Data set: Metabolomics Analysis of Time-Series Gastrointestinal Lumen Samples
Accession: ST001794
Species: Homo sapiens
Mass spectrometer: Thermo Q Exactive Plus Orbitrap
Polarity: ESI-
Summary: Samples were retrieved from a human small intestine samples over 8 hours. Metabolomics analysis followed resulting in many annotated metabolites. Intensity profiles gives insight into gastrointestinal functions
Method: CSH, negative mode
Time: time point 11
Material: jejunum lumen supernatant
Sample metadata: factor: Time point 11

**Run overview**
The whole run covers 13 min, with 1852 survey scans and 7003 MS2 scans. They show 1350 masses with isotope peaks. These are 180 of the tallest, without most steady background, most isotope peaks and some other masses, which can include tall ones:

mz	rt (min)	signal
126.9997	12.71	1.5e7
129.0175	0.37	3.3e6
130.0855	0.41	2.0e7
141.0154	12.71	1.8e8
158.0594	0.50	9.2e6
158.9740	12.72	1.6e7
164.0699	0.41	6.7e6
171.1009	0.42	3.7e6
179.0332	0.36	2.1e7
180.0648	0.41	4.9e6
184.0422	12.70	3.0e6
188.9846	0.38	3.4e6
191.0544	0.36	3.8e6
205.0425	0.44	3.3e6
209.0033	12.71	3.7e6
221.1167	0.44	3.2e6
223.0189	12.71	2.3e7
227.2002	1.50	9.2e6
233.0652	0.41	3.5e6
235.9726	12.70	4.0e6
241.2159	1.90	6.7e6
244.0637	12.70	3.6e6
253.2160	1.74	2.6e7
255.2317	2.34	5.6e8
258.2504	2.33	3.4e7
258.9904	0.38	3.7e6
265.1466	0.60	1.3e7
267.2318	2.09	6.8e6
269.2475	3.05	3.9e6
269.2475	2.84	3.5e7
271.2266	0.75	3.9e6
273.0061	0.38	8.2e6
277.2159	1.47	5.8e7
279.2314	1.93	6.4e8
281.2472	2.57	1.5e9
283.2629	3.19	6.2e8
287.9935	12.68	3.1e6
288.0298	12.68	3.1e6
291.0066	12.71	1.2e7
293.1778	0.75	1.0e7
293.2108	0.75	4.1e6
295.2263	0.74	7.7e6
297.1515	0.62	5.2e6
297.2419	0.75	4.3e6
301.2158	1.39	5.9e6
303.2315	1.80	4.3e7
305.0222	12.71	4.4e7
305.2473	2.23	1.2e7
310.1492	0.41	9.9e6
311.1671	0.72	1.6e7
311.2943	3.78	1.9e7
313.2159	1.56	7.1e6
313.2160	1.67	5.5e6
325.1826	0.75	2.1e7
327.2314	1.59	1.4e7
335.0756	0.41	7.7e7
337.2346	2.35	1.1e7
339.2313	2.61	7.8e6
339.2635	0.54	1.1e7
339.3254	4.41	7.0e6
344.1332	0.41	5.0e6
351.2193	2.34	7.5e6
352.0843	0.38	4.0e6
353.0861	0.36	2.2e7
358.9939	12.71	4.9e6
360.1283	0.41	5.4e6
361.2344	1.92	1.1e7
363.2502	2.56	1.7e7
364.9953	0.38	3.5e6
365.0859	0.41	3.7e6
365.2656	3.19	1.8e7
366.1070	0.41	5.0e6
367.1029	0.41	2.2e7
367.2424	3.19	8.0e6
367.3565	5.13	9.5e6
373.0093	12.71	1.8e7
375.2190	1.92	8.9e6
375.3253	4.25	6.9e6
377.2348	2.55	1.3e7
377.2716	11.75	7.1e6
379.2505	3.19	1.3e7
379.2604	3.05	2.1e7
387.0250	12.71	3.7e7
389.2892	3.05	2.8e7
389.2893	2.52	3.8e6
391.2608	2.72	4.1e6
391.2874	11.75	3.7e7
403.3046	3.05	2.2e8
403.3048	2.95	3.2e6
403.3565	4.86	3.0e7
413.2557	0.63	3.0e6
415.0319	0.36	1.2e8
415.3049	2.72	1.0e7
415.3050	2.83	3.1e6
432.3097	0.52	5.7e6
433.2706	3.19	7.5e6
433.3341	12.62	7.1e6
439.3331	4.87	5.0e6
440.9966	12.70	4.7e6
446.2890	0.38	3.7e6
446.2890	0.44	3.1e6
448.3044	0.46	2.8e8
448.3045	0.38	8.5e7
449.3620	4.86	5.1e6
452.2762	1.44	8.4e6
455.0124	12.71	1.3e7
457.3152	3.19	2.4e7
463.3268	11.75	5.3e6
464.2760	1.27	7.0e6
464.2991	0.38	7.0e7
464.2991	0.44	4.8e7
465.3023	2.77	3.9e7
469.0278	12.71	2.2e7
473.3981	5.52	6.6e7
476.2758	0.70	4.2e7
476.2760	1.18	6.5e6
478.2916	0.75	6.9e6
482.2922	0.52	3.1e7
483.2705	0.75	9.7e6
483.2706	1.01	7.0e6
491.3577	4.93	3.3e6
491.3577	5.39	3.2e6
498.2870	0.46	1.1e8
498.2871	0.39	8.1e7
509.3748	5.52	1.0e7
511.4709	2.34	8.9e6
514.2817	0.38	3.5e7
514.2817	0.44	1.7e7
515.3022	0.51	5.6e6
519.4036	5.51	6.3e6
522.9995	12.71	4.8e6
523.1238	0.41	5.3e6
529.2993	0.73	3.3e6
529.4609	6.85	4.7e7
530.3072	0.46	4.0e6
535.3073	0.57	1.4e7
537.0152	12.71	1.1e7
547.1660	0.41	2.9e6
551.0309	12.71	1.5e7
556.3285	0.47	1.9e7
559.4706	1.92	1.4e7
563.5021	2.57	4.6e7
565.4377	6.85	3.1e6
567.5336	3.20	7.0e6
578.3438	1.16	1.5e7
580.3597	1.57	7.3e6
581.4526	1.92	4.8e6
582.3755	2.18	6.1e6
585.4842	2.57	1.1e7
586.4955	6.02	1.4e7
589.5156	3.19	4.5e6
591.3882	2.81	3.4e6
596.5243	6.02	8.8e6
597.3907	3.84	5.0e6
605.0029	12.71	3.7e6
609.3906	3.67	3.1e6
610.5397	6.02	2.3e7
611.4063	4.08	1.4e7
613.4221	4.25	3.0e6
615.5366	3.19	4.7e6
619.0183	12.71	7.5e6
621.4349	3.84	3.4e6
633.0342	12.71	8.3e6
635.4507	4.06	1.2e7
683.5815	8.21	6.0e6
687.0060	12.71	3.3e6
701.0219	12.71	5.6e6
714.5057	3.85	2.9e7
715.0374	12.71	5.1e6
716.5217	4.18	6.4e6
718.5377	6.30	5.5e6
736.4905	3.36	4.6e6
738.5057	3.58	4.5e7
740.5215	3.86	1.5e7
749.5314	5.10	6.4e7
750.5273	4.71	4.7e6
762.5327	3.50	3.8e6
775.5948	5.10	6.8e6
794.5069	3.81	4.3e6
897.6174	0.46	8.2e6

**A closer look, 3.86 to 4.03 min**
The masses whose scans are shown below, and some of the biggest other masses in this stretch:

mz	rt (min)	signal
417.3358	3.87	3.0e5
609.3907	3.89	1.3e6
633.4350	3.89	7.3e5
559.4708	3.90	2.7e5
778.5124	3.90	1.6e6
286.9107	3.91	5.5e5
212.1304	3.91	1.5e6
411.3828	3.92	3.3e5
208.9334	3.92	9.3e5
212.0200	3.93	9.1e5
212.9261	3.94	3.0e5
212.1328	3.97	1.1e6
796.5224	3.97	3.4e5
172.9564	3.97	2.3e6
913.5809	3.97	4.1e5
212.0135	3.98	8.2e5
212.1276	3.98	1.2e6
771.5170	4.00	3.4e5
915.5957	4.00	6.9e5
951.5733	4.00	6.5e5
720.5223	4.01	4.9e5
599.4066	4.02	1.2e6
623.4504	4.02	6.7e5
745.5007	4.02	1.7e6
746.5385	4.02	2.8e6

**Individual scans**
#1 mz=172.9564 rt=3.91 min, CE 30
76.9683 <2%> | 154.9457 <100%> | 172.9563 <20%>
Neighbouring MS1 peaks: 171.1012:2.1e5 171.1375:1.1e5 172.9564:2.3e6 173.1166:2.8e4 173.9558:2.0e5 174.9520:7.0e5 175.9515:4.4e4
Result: Ion formula probably C7H3Cl2O-. May be an in-source fragment.

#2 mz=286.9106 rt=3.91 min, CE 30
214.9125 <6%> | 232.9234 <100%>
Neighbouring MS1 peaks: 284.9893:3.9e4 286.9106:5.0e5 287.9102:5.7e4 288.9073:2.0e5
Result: Likely metal adduct ion.

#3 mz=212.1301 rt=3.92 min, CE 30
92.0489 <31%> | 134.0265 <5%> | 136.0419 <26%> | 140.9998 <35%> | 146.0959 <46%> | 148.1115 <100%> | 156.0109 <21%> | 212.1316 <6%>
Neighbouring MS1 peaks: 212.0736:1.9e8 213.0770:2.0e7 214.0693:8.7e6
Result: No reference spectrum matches. Formula: undetermined. The spectrum may be mixed.

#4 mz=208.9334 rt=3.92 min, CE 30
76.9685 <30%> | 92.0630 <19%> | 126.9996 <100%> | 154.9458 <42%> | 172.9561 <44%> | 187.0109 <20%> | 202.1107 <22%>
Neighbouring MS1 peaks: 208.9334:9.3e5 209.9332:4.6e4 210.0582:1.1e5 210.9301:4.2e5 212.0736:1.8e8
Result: Ion formula probably C7H4Cl3O-. A better scan would help confirm this. Much of the strong signal is not assigned to this ion.

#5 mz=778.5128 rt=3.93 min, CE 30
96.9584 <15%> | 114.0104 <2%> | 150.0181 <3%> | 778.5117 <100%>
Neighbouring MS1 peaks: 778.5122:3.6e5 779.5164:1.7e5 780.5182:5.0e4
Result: Probably SHexCer 34:1;O2, C40H77NO11S, as [M-H]-.
Annotated peaks:
- 778.5117 precursor
- 150.0181 C7H4NO3-
- 96.9584 HO4S-

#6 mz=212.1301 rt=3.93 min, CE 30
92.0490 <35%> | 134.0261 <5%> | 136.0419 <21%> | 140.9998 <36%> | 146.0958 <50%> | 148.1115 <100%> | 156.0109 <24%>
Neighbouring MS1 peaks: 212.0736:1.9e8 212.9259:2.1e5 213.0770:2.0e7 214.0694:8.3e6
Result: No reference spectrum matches. Formula: undetermined. The spectrum may be mixed.

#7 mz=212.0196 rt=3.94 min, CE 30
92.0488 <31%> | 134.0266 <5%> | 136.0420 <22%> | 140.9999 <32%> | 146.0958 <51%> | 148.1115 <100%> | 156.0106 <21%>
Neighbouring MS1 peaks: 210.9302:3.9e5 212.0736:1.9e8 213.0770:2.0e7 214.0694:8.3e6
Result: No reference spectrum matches. Formula: undetermined. The spectrum may be mixed.

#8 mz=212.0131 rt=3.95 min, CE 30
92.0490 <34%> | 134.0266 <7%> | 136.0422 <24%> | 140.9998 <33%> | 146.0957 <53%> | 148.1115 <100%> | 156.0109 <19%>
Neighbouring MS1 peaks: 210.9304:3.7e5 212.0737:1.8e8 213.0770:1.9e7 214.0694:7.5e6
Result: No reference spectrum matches. Formula: undetermined. The spectrum may be mixed.

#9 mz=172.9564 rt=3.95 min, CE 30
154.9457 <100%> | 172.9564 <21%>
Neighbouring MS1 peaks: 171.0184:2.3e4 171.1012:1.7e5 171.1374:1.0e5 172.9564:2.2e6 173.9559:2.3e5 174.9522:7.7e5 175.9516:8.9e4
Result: Ion formula probably C7H3Cl2O-. May be an in-source fragment.

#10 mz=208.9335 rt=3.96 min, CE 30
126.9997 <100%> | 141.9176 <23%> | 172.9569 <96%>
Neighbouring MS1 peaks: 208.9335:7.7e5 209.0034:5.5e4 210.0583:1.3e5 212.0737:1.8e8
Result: Ion formula probably C7H4Cl3O-. A better scan would help confirm this.

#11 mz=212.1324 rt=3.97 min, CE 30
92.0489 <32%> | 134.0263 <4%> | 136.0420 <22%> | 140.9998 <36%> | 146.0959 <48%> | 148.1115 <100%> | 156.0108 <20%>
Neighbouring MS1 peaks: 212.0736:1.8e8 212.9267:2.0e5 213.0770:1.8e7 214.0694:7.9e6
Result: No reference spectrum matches. Formula: undetermined. The spectrum may be mixed.

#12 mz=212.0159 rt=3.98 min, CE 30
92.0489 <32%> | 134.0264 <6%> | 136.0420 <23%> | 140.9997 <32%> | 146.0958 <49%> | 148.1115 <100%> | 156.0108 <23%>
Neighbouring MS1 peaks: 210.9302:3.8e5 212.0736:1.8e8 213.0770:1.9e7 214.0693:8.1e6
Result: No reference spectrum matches. Formula: undetermined. The spectrum may be mixed.

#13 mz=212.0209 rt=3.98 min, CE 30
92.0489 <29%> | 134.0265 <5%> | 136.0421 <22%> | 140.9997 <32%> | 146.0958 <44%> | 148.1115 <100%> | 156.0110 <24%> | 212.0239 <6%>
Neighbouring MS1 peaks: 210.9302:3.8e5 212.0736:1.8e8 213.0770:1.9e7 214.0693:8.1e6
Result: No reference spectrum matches. Formula: undetermined. The spectrum may be mixed.

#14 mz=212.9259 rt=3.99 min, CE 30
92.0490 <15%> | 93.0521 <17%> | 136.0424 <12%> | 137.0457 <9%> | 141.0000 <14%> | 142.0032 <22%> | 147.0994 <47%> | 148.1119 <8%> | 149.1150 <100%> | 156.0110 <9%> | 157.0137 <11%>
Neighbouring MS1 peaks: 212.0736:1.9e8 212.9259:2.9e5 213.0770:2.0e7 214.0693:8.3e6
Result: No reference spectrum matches. Formula: undetermined. The spectrum may be mixed.

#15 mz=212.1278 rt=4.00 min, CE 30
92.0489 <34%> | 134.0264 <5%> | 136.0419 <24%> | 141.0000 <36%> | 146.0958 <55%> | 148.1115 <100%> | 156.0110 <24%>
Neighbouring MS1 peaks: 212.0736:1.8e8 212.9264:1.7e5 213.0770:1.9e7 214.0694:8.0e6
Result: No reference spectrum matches. Formula: undetermined. Neutral losses: CH2O2 + H2O to 148.1115. The spectrum may be mixed.

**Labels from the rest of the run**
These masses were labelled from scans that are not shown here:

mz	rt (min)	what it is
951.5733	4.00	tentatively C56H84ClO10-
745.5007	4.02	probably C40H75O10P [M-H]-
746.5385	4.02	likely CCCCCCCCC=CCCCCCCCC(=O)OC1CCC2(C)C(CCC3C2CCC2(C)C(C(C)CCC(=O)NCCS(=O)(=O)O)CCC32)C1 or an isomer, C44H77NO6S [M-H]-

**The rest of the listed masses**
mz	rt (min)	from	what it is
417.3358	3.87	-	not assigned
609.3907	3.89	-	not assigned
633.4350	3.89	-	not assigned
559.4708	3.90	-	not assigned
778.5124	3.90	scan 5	likely SHexCer 34:1;O2, C40H77NO11S [M-H]-
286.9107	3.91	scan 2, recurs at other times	probably a metal adduct ion (perhaps background, or a peak's tail)
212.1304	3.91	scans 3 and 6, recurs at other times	not assigned (perhaps background, or a peak's tail)
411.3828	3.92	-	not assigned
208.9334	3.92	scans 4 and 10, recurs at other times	tentatively C7H4Cl3O- (the spectrum may be mixed) (perhaps background, or a peak's tail)
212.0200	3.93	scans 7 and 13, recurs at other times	not assigned (perhaps background, or a peak's tail)
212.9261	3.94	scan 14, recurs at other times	not assigned (perhaps background, or a peak's tail)
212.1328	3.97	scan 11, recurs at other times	not assigned (perhaps background, or a peak's tail)
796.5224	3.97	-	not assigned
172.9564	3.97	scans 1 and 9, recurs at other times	tentatively C7H3Cl2O- (perhaps background, or a peak's tail)
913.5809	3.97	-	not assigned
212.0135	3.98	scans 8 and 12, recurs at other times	not assigned (perhaps background, or a peak's tail)
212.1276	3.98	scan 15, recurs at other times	not assigned (perhaps background, or a peak's tail)
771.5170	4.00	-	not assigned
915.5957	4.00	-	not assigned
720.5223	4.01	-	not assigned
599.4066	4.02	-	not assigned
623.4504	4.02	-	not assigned